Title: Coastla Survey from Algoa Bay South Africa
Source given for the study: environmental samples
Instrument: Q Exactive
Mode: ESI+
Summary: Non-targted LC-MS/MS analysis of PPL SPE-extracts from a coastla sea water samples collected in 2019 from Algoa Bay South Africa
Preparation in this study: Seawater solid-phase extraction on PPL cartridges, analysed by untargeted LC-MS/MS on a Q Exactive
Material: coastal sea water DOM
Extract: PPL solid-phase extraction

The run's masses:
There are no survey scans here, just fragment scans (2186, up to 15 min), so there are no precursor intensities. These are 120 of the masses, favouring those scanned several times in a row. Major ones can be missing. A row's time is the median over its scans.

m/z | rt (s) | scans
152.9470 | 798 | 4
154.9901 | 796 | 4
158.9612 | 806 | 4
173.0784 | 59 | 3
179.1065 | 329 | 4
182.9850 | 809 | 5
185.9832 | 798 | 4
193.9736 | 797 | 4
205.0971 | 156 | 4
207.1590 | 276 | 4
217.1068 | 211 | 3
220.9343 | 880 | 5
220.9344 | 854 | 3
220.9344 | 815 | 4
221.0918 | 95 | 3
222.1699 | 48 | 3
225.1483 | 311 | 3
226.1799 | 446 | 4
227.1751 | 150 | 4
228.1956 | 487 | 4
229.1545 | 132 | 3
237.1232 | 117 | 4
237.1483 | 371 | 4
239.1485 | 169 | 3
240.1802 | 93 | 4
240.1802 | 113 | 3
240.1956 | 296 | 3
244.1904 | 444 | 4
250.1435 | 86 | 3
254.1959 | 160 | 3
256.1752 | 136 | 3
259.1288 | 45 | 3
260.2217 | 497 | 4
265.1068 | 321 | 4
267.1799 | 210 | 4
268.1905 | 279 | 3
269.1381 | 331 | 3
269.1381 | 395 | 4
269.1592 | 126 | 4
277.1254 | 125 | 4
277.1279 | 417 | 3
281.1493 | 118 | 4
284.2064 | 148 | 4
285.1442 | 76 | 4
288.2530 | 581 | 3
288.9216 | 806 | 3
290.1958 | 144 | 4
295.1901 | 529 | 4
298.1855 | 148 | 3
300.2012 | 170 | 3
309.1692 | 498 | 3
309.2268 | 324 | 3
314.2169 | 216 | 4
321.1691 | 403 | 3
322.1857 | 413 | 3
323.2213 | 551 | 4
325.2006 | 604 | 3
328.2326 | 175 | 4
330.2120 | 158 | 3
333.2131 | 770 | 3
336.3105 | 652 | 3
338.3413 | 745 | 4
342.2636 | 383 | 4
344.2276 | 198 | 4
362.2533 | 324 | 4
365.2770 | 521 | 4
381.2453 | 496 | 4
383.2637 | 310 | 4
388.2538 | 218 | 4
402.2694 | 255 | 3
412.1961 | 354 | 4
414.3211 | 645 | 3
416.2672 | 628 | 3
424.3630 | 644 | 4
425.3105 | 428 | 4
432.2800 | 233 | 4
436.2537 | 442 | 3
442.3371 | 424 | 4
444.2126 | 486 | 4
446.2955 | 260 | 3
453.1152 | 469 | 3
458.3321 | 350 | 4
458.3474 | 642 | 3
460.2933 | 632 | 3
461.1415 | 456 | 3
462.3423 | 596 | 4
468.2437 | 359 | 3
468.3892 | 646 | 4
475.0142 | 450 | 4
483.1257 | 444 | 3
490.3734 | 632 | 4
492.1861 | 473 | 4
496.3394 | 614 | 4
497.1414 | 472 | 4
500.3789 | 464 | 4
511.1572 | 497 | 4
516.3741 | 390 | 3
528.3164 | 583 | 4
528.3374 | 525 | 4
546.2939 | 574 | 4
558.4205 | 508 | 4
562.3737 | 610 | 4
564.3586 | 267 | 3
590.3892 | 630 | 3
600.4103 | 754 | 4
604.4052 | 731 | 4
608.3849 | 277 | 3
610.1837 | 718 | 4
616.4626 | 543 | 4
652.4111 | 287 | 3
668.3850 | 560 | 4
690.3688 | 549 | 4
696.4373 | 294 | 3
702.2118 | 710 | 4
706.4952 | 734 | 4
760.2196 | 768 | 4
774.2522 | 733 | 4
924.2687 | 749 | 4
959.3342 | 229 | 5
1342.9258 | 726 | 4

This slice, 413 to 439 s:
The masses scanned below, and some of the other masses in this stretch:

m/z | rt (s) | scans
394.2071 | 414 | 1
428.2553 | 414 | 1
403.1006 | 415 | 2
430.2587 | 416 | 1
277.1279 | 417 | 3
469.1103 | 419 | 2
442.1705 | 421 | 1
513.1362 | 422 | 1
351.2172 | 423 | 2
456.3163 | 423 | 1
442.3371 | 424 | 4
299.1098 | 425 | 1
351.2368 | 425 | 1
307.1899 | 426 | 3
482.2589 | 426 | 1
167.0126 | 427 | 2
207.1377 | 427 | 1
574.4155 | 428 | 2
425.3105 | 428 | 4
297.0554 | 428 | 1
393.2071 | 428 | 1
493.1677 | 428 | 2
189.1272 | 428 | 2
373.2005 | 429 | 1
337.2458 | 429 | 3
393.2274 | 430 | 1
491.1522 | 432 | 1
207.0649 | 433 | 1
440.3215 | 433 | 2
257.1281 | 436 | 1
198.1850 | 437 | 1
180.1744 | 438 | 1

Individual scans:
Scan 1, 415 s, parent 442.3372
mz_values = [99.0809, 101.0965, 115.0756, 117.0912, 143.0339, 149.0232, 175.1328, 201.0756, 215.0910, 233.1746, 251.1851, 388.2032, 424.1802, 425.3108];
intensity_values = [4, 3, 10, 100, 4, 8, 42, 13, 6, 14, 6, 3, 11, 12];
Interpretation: [M+NH4]+ of C21H44O8, probably PPG (7), CC(O)COC(C)COC(C)COC(C)COC(C)COC(C)COC(C)CO. Likely class: Organooxygen compounds.
Candidates for C21H44O8 [M+NH4]+, with the chance of each: PPG (7), CC(O)COC(C)COC(C)COC(C)COC(C)COC(C)COC(C)CO (74%); CC(O)COCC(C)OCC(C)OCC(C)OCC(C)OCC(C)OCC(C)O (4%); not listed (22%)
Assigned peaks: m/z 425.3108 C21H45O8+; m/z 251.1851 C12H27O5+; m/z 233.1746 C12H25O4+; m/z 215.0910 C10H15O5+; m/z 201.0756 C9H13O5+; m/z 175.1328 C9H19O3+; m/z 117.0912 C6H13O2+; m/z 115.0756 C6H11O2+

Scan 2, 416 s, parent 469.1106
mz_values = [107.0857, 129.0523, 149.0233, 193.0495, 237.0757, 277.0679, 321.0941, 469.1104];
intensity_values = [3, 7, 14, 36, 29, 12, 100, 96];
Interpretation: Ion formula C22H22NaO10+; adduct and structure open.

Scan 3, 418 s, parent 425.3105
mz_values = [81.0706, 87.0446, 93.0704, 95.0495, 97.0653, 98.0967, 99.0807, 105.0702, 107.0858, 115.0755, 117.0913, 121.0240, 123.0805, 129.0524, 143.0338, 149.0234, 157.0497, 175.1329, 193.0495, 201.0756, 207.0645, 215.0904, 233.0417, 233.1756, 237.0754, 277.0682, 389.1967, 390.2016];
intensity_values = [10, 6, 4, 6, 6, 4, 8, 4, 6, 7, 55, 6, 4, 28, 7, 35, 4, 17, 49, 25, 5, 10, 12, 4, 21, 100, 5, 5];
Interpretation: Comes out with scan 1, and together they fit one molecule, C21H44O8, as [M+NH4]+ there and [M+H]+ here. So this ion is probably C21H45O8+.

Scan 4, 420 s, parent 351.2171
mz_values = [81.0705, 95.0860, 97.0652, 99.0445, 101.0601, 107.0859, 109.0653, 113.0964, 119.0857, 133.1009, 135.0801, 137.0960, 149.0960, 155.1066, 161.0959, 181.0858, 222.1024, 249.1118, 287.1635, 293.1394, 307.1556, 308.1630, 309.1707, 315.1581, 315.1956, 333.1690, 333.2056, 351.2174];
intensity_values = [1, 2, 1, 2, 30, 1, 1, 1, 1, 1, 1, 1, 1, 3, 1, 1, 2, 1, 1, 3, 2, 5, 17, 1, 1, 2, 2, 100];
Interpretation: Ion formula C20H31O5+; adduct and structure open.
Assigned peaks: m/z 351.2174 C20H31O5+ (precursor); m/z 309.1707 C17H25O5+; m/z 308.1630 C17H24O5+•; m/z 307.1556 C17H23O5+; m/z 293.1394 C16H21O5+; m/z 181.0858 C10H13O3+; m/z 155.1066 C9H15O2+; m/z 137.0960 C9H13O+; m/z 133.1009 C10H13+; m/z 119.0857 C9H11+; m/z 107.0859 C8H11+; m/z 101.0601 C5H9O2+; m/z 99.0445 C5H7O2+; m/z 97.0652 C6H9O+; m/z 95.0860 C7H11+

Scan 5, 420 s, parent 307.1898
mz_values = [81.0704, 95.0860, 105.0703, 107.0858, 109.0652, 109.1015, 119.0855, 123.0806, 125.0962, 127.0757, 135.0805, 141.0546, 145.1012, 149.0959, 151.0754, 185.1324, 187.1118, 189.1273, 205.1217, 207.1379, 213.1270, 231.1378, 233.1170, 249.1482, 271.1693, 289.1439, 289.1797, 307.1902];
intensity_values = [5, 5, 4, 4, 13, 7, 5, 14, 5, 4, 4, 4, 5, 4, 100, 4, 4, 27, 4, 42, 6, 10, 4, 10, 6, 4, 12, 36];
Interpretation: Ion formula C18H27O4+; adduct and structure open.
Assigned peaks: m/z 307.1902 C18H27O4+ (precursor); m/z 289.1797 C18H25O3+; m/z 271.1693 C18H23O2+; m/z 249.1482 C15H21O3+; m/z 233.1170 C14H17O3+; m/z 231.1378 C15H19O2+; m/z 213.1270 C15H17O+; m/z 207.1379 C13H19O2+; m/z 189.1273 C13H17O+; m/z 151.0754 C9H11O2+; m/z 149.0959 C10H13O+; m/z 145.1012 C11H13+; m/z 127.0757 C7H11O2+; m/z 125.0962 C8H13O+; m/z 123.0806 C8H11O+; m/z 119.0855 C9H11+; m/z 109.1015 C8H13+; m/z 109.0652 C7H9O+; m/z 95.0860 C7H11+; m/z 81.0704 C6H9+

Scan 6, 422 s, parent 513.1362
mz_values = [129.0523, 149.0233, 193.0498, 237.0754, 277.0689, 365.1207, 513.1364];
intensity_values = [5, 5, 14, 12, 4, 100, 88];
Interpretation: Ion C24H26NaO11+, likely [M+Na]+ of C24H26O11; structure open. Likely class: Carboxylic acids and derivatives.
Candidates for C24H26O11 [M+Na]+, with the chance of each: O=C(O)c1ccccc1C(=O)OCCOCCOC(=O)c1ccccc1C(=O)OCCOCCO (in silico) (24%); not listed (76%)
Assigned peaks: m/z 513.1364 C24H26NaO11+ (precursor); m/z 365.1207 C16H22NaO8+; m/z 237.0754 C12H13O5+; m/z 193.0498 C10H9O4+; m/z 149.0233 C8H5O3+; m/z 129.0523 C4H10NaO3+

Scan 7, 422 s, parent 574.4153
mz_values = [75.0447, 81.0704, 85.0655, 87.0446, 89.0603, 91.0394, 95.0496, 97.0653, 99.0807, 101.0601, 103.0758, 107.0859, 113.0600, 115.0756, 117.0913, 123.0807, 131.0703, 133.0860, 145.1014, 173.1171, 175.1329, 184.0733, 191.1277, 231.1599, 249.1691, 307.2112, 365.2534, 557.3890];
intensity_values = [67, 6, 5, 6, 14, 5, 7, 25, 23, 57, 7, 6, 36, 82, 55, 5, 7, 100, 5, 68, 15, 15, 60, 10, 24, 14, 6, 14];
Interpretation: Ion C27H60NO11+, likely [M+NH4]+ of C27H56O11; structure open.
Assigned peaks: m/z 557.3890 C27H57O11+; m/z 307.2112 C15H31O6+; m/z 231.1599 C12H23O4+; m/z 191.1277 C9H19O4+; m/z 175.1329 C9H19O3+; m/z 173.1171 C9H17O3+; m/z 145.1014 C11H13+; m/z 133.0860 C6H13O3+; m/z 131.0703 C6H11O3+; m/z 123.0807 C8H11O+; m/z 117.0913 C6H13O2+; m/z 115.0756 C6H11O2+; m/z 113.0600 C6H9O2+; m/z 107.0859 C8H11+; m/z 103.0758 C5H11O2+; m/z 101.0601 C5H9O2+; m/z 99.0807 C6H11O+; m/z 97.0653 C6H9O+; m/z 95.0496 C6H7O+; m/z 91.0394 C3H7O3+; m/z 89.0603 C4H9O2+; m/z 87.0446 C4H7O2+; m/z 85.0655 C5H9O+; m/z 81.0704 C6H9+; m/z 75.0447 C3H7O2+

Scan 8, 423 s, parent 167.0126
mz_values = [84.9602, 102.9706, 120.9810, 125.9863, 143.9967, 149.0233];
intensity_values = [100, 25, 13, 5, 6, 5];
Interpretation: Likely inorganic or metal-containing ion.

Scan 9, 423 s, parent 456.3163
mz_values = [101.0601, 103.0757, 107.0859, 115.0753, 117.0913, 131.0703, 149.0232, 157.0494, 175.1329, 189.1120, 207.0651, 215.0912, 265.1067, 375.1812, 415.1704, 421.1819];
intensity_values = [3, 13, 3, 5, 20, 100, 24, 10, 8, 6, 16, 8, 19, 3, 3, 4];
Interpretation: Ion C21H46NO9+, likely [M+NH4]+ of C21H42O9; structure open. Likely class: Organooxygen compounds.
Candidates for C21H42O9 [M+NH4]+, with the chance of each: CC(O)COC(C)COC(C)COC(C)COC(C)COC(C)COC(C)C(=O)O (in silico) (19%); CC(O)COC(C)COC(C)COC(C)COC(C)COC(C)COCCC(=O)O (8%); not listed (73%)
Assigned peaks: m/z 215.0912 C10H15O5+; m/z 207.0651 C11H11O4+; m/z 189.1120 C9H17O4+; m/z 175.1329 C9H19O3+; m/z 157.0494 C7H9O4+; m/z 149.0232 C8H5O3+; m/z 131.0703 C6H11O3+; m/z 117.0913 C6H13O2+; m/z 115.0753 C6H11O2+; m/z 103.0757 C5H11O2+

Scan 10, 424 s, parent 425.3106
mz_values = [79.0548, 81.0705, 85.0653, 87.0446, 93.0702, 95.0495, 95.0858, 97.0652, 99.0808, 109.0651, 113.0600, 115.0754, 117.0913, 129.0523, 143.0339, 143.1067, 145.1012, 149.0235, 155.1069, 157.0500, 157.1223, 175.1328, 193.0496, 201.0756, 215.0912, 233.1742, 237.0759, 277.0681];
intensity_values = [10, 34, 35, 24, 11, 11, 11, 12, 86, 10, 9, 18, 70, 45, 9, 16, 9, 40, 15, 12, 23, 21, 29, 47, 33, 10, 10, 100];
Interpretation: Elutes with scan 1, and together they fit one molecule, C21H44O8, as [M+NH4]+ there and [M+H]+ here. So this ion is probably C21H45O8+.
Assigned peaks: m/z 215.0912 C10H15O5+; m/z 201.0756 C9H13O5+; m/z 175.1328 C9H19O3+; m/z 157.1223 C9H17O2+; m/z 157.0500 C7H9O4+; m/z 155.1069 C9H15O2+; m/z 145.1012 C11H13+; m/z 143.1067 C8H15O2+; m/z 143.0339 C6H7O4+; m/z 117.0913 C6H13O2+; m/z 115.0754 C6H11O2+; m/z 113.0600 C6H9O2+; m/z 109.0651 C7H9O+; m/z 99.0808 C6H11O+; m/z 97.0652 C6H9O+; m/z 95.0858 C7H11+; m/z 95.0495 C6H7O+; m/z 93.0702 C7H9+; m/z 87.0446 C4H7O2+; m/z 85.0653 C5H9O+; m/z 81.0705 C6H9+; m/z 79.0548 C6H7+

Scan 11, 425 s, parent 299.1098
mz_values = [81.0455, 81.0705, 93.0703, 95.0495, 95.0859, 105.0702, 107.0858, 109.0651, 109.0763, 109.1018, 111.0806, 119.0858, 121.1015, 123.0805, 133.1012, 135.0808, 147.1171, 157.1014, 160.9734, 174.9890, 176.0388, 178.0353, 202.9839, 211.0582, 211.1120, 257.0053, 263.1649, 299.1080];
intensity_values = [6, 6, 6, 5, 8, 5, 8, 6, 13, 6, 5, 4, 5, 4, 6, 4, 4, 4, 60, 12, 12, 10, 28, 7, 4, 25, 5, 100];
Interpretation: Fragments with one fitting formula: 157.1014 C12H13+, 147.1171 C11H15+, 135.0808 C9H11O+, 133.1012 C10H13+, 123.0805 C8H11O+, 121.1015 C9H13+, 119.0858 C9H11+, 111.0806 C7H11O+, 109.1018 C8H13+, 109.0763 C6H9N2+, 109.0651 C7H9O+, 107.0858 C8H11+, 105.0702 C8H9+, 95.0859 C7H11+, 95.0495 C6H7O+, 93.0703 C7H9+, 81.0705 C6H9+. No formula scored well. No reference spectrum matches.

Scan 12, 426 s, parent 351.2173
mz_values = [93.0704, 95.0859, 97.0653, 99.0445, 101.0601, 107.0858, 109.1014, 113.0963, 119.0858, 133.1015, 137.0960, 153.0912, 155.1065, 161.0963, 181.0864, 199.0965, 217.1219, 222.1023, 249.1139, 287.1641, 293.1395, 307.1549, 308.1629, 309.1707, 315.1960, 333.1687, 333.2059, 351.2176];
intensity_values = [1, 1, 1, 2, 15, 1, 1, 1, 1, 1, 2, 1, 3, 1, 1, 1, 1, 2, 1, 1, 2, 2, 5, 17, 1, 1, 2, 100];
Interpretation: Ion formula C20H31O5+; adduct and structure open.
Assigned peaks: m/z 351.2176 C20H31O5+ (precursor); m/z 333.2059 C20H29O4+; m/z 315.1960 C20H27O3+; m/z 309.1707 C17H25O5+; m/z 308.1629 C17H24O5+•; m/z 307.1549 C17H23O5+; m/z 293.1395 C16H21O5+; m/z 287.1641 C18H23O3+; m/z 199.0965 C10H15O4+; m/z 181.0864 C10H13O3+; m/z 161.0963 C11H13O+; m/z 155.1065 C9H15O2+; m/z 153.0912 C9H13O2+; m/z 137.0960 C9H13O+; m/z 133.1015 C10H13+; m/z 119.0858 C9H11+; m/z 113.0963 C7H13O+; m/z 109.1014 C8H13+; m/z 107.0858 C8H11+; m/z 101.0601 C5H9O2+; m/z 99.0445 C5H7O2+; m/z 97.0653 C6H9O+; m/z 95.0859 C7H11+; m/z 93.0704 C7H9+

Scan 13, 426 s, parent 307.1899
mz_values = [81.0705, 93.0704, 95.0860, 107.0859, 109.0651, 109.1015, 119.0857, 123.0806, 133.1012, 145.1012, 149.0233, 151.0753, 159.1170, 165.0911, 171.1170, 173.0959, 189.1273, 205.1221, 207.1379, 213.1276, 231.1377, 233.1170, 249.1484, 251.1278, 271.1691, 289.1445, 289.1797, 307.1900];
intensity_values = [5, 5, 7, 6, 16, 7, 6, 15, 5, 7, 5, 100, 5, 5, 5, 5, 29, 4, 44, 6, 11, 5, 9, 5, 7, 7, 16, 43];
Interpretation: Ion formula C18H27O4+; adduct and structure open.
Assigned peaks: m/z 307.1900 C18H27O4+ (precursor); m/z 289.1797 C18H25O3+; m/z 271.1691 C18H23O2+; m/z 251.1278 C14H19O4+; m/z 249.1484 C15H21O3+; m/z 233.1170 C14H17O3+; m/z 231.1377 C15H19O2+; m/z 213.1276 C15H17O+; m/z 207.1379 C13H19O2+; m/z 205.1221 C13H17O2+; m/z 189.1273 C13H17O+; m/z 173.0959 C12H13O+; m/z 171.1170 C13H15+; m/z 165.0911 C10H13O2+; m/z 159.1170 C12H15+; m/z 151.0753 C9H11O2+; m/z 149.0233 C8H5O3+; m/z 145.1012 C11H13+; m/z 133.1012 C10H13+; m/z 123.0806 C8H11O+; m/z 119.0857 C9H11+; m/z 109.1015 C8H13+; m/z 109.0651 C7H9O+; m/z 107.0859 C8H11+; m/z 95.0860 C7H11+; m/z 93.0704 C7H9+; m/z 81.0705 C6H9+

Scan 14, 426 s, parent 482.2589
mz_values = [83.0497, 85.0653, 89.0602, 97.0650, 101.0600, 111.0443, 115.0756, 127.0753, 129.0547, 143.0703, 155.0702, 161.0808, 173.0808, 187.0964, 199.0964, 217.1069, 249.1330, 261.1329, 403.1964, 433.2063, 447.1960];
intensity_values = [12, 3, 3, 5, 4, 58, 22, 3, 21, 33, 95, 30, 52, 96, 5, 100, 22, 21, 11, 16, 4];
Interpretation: Ion C21H40NO11+, likely [M+NH4]+ of C21H36O11; structure open.
Assigned peaks: m/z 403.1964 C19H31O9+; m/z 261.1329 C12H21O6+; m/z 249.1330 C11H21O6+; m/z 217.1069 C10H17O5+; m/z 199.0964 C10H15O4+; m/z 187.0964 C9H15O4+; m/z 173.0808 C8H13O4+; m/z 161.0808 C7H13O4+; m/z 155.0702 C8H11O3+; m/z 143.0703 C7H11O3+; m/z 129.0547 C6H9O3+; m/z 115.0756 C6H11O2+; m/z 111.0443 C6H7O2+; m/z 97.0650 C6H9O+; m/z 83.0497 C5H7O+

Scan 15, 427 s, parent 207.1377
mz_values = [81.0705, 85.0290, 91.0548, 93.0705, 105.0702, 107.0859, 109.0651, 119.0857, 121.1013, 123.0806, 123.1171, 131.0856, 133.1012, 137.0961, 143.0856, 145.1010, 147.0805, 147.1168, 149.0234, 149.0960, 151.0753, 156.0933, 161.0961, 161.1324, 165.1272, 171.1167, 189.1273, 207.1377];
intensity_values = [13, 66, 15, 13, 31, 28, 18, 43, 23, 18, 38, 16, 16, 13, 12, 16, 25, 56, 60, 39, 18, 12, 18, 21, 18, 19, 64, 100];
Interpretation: Ion formula C13H19O2+; adduct and structure open.
Assigned peaks: m/z 207.1377 C13H19O2+ (precursor); m/z 189.1273 C13H17O+; m/z 171.1167 C13H15+; m/z 165.1272 C11H17O+; m/z 161.1324 C12H17+; m/z 161.0961 C11H13O+; m/z 156.0933 C12H12+•; m/z 151.0753 C9H11O2+; m/z 149.0960 C10H13O+; m/z 147.1168 C11H15+; m/z 147.0805 C10H11O+; m/z 145.1010 C11H13+; m/z 143.0856 C11H11+; m/z 137.0961 C9H13O+; m/z 133.1012 C10H13+; m/z 131.0856 C10H11+; m/z 123.1171 C9H15+; m/z 123.0806 C8H11O+; m/z 121.1013 C9H13+; m/z 119.0857 C9H11+; m/z 109.0651 C7H9O+; m/z 107.0859 C8H11+; m/z 105.0702 C8H9+; m/z 93.0705 C7H9+; m/z 91.0548 C7H7+; m/z 85.0290 C4H5O2+; m/z 81.0705 C6H9+

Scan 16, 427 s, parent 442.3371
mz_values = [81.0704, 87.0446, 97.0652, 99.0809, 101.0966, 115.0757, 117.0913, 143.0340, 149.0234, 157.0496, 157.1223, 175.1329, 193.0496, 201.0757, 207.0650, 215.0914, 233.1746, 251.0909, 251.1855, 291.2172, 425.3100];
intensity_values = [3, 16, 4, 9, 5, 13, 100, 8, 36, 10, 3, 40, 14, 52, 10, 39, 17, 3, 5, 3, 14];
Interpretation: Tentatively PPG (7), CC(O)COC(C)COC(C)COC(C)COC(C)COC(C)COC(C)CO or a related isomer (C21H44O8, [M+NH4]+). Likely class: Organooxygen compounds.
Candidates for C21H44O8 [M+NH4]+, with the chance of each: PPG (7), CC(O)COC(C)COC(C)COC(C)COC(C)COC(C)COC(C)CO (43%); not listed (57%)
Assigned peaks: m/z 251.1855 C12H27O5+; m/z 233.1746 C12H25O4+; m/z 215.0914 C10H15O5+; m/z 201.0757 C9H13O5+; m/z 175.1329 C9H19O3+; m/z 157.0496 C7H9O4+; m/z 143.0340 C6H7O4+; m/z 117.0913 C6H13O2+; m/z 115.0757 C6H11O2+; m/z 101.0966 C6H13O+; m/z 99.0809 C6H11O+; m/z 87.0446 C4H7O2+

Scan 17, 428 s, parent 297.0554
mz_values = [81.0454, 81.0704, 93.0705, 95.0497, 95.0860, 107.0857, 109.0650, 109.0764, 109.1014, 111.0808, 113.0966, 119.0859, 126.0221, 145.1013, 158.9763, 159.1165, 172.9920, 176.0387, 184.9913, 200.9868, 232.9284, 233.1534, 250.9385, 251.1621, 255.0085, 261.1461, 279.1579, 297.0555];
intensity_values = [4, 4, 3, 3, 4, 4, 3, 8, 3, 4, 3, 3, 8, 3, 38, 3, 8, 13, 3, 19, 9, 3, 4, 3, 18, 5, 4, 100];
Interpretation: imazalil, C=CCOC(Cn1ccnc1)c1ccc(Cl)cc1Cl or a close isomer (C14H14Cl2N2O, [M+H]+).
Candidates for C14H14Cl2N2O [M+H]+, with the chance of each: imazalil, C=CCOC(Cn1ccnc1)c1ccc(Cl)cc1Cl (24%); not listed (76%)
Assigned peaks: m/z 297.0555 C14H15Cl2N2O+ (precursor); m/z 255.0085 C11H9Cl2N2O+; m/z 200.9868 C9H7Cl2O+; m/z 176.0387 C11H9Cl+•; m/z 172.9920 C8H7Cl2+; m/z 159.1165 C12H15+; m/z 158.9763 C7H5Cl2+; m/z 145.1013 C11H13+; m/z 119.0859 C9H11+; m/z 113.0966 C7H13O+; m/z 111.0808 C7H11O+; m/z 109.1014 C8H13+; m/z 109.0764 C6H9N2+; m/z 109.0650 C7H9O+; m/z 107.0857 C8H11+; m/z 95.0860 C7H11+; m/z 95.0497 C6H7O+; m/z 93.0705 C7H9+; m/z 81.0704 C6H9+; m/z 81.0454 C4H5N2+

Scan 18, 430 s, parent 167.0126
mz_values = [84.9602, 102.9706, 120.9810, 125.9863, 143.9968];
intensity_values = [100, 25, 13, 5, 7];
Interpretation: Likely inorganic or metal-containing ion.

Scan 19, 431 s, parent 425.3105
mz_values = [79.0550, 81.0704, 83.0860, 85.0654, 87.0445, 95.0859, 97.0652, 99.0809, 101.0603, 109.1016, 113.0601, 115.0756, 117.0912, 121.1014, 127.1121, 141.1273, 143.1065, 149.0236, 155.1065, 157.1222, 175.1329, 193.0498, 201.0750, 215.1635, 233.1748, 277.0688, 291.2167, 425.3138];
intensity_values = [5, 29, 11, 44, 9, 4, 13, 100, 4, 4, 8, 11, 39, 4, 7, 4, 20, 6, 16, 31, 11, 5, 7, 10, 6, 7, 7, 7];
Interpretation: This mass peaks at the same time as that of scan 1, and the two masses fit one molecule, C21H44O8, as [M+NH4]+ there and [M+H]+ here. So this ion is probably C21H45O8+.
Assigned peaks: m/z 425.3138 C21H45O8+ (precursor); m/z 291.2167 C15H31O5+; m/z 233.1748 C12H25O4+; m/z 175.1329 C9H19O3+; m/z 157.1222 C9H17O2+; m/z 155.1065 C9H15O2+; m/z 143.1065 C8H15O2+; m/z 141.1273 C9H17O+; m/z 127.1121 C8H15O+; m/z 117.0912 C6H13O2+; m/z 115.0756 C6H11O2+; m/z 113.0601 C6H9O2+; m/z 109.1016 C8H13+; m/z 101.0603 C5H9O2+; m/z 99.0809 C6H11O+; m/z 97.0652 C6H9O+; m/z 87.0445 C4H7O2+; m/z 85.0654 C5H9O+; m/z 83.0860 C6H11+; m/z 81.0704 C6H9+; m/z 79.0550 C6H7+

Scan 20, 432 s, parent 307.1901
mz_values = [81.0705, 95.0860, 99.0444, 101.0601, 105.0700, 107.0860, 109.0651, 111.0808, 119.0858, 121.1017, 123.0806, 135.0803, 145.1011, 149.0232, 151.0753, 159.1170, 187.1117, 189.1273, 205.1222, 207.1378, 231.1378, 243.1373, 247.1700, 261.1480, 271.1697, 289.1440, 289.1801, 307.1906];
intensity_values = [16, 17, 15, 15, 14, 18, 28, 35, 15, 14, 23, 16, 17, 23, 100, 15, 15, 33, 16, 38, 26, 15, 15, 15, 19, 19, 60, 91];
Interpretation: Ion formula C18H27O4+; adduct and structure open.
Assigned peaks: m/z 307.1906 C18H27O4+ (precursor); m/z 289.1801 C18H25O3+; m/z 271.1697 C18H23O2+; m/z 247.1700 C16H23O2+; m/z 231.1378 C15H19O2+; m/z 207.1378 C13H19O2+; m/z 205.1222 C13H17O2+; m/z 189.1273 C13H17O+; m/z 187.1117 C13H15O+; m/z 159.1170 C12H15+; m/z 151.0753 C9H11O2+; m/z 149.0232 C8H5O3+; m/z 145.1011 C11H13+; m/z 135.0803 C9H11O+; m/z 123.0806 C8H11O+; m/z 121.1017 C9H13+; m/z 119.0858 C9H11+; m/z 111.0808 C7H11O+; m/z 109.0651 C7H9O+; m/z 107.0860 C8H11+; m/z 105.0700 C8H9+; m/z 101.0601 C5H9O2+; m/z 99.0444 C5H7O2+; m/z 95.0860 C7H11+; m/z 81.0705 C6H9+

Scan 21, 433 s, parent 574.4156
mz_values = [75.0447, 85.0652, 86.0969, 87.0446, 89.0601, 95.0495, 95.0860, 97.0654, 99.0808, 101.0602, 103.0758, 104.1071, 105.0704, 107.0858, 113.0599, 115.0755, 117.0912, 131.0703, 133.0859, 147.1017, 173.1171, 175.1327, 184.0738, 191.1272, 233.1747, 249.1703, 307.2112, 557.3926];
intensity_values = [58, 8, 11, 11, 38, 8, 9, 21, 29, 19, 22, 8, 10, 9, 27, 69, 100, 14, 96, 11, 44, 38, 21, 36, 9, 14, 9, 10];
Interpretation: Ion C27H60NO11+, likely [M+NH4]+ of C27H56O11; structure open.
Assigned peaks: m/z 307.2112 C15H31O6+; m/z 249.1703 C12H25O5+; m/z 233.1747 C12H25O4+; m/z 175.1327 C9H19O3+; m/z 173.1171 C9H17O3+; m/z 147.1017 C7H15O3+; m/z 133.0859 C6H13O3+; m/z 131.0703 C6H11O3+; m/z 117.0912 C6H13O2+; m/z 115.0755 C6H11O2+; m/z 113.0599 C6H9O2+; m/z 107.0858 C8H11+; m/z 105.0704 C8H9+; m/z 103.0758 C5H11O2+; m/z 101.0602 C5H9O2+; m/z 99.0808 C6H11O+; m/z 97.0654 C6H9O+; m/z 95.0860 C7H11+; m/z 95.0495 C6H7O+; m/z 89.0601 C4H9O2+; m/z 87.0446 C4H7O2+; m/z 85.0652 C5H9O+; m/z 75.0447 C3H7O2+

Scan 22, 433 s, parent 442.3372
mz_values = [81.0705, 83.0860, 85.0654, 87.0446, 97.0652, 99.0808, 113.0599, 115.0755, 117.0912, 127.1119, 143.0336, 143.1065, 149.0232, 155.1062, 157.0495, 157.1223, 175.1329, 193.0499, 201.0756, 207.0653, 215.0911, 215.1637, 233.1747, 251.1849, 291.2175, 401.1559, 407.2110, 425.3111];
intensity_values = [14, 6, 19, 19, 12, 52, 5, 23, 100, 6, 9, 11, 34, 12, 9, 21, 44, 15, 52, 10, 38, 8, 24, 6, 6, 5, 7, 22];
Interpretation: Tentatively PPG (7), CC(O)COC(C)COC(C)COC(C)COC(C)COC(C)COC(C)CO or a related isomer (C21H44O8, [M+NH4]+). Likely class: Organooxygen compounds.
Candidates for C21H44O8 [M+NH4]+, with the chance of each: PPG (7), CC(O)COC(C)COC(C)COC(C)COC(C)COC(C)COC(C)CO (43%); not listed (57%)
Assigned peaks: m/z 425.3111 C21H45O8+; m/z 251.1849 C12H27O5+; m/z 233.1747 C12H25O4+; m/z 215.1637 C12H23O3+; m/z 215.0911 C10H15O5+; m/z 201.0756 C9H13O5+; m/z 175.1329 C9H19O3+; m/z 157.1223 C9H17O2+; m/z 157.0495 C7H9O4+; m/z 155.1062 C9H15O2+; m/z 143.1065 C8H15O2+; m/z 143.0336 C6H7O4+; m/z 127.1119 C8H15O+; m/z 117.0912 C6H13O2+; m/z 115.0755 C6H11O2+; m/z 113.0599 C6H9O2+; m/z 99.0808 C6H11O+; m/z 97.0652 C6H9O+; m/z 87.0446 C4H7O2+; m/z 85.0654 C5H9O+; m/z 83.0860 C6H11+; m/z 81.0705 C6H9+

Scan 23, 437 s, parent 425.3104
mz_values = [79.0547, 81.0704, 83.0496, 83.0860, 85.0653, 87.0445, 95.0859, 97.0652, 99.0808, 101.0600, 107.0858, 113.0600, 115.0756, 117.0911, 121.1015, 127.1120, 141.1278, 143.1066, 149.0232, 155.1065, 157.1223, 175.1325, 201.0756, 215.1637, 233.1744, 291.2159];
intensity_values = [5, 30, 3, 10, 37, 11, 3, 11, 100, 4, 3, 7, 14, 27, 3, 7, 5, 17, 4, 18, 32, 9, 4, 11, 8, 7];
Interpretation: This mass peaks at the same time as that of scan 1, and the two masses fit one molecule, C21H44O8, as [M+NH4]+ there and [M+H]+ here. So this ion is probably C21H45O8+.
Assigned peaks: m/z 233.1744 C12H25O4+; m/z 215.1637 C12H23O3+; m/z 175.1325 C9H19O3+; m/z 157.1223 C9H17O2+; m/z 155.1065 C9H15O2+; m/z 143.1066 C8H15O2+; m/z 141.1278 C9H17O+; m/z 127.1120 C8H15O+; m/z 117.0911 C6H13O2+; m/z 115.0756 C6H11O2+; m/z 113.0600 C6H9O2+; m/z 101.0600 C5H9O2+; m/z 99.0808 C6H11O+; m/z 97.0652 C6H9O+; m/z 87.0445 C4H7O2+; m/z 85.0653 C5H9O+; m/z 83.0860 C6H11+; m/z 81.0704 C6H9+; m/z 79.0547 C6H7+

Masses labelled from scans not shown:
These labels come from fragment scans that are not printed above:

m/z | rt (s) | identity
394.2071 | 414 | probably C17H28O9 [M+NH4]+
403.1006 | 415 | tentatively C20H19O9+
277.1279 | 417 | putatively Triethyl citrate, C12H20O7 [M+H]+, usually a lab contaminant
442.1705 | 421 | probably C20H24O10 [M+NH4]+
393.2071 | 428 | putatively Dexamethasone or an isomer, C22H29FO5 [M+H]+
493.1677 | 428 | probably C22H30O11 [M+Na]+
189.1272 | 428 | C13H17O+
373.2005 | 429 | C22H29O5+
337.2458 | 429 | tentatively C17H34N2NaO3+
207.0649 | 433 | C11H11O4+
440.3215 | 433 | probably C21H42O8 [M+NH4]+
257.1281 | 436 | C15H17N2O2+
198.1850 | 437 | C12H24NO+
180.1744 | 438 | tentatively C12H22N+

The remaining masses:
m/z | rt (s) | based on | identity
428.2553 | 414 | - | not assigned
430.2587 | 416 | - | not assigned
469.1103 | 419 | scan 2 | probably C22H22NaO10+
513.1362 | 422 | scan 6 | probably C24H26O11 [M+Na]+
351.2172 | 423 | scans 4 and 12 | C20H31O5+
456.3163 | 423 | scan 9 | probably C21H42O9 [M+NH4]+
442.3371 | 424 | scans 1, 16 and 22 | likely PPG (7), C21H44O8 [M+NH4]+, usually a lab contaminant
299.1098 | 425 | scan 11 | not assigned
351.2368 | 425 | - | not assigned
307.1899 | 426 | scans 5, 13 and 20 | C18H27O4+
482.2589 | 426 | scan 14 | probably C21H36O11 [M+NH4]+
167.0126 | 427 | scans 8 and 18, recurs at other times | probably an inorganic or metal-containing ion (perhaps background, or a peak's tail)
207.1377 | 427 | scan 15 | C13H19O2+
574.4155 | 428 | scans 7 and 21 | probably C27H56O11 [M+NH4]+
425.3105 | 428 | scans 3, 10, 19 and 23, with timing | probably [M+H]+ of the molecule that gives 442.3371 (likely PPG (7)), usually a lab contaminant
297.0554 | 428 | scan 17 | imazalil or an isomer, C14H14Cl2N2O [M+H]+
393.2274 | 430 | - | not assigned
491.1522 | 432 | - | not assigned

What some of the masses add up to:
- At 424 s, 2 masses probably come from one molecule, likely PPG (7) (C21H44O8), usually a lab contaminant: 442.3371 [M+NH4]+ and 425.3105 [M+H]+.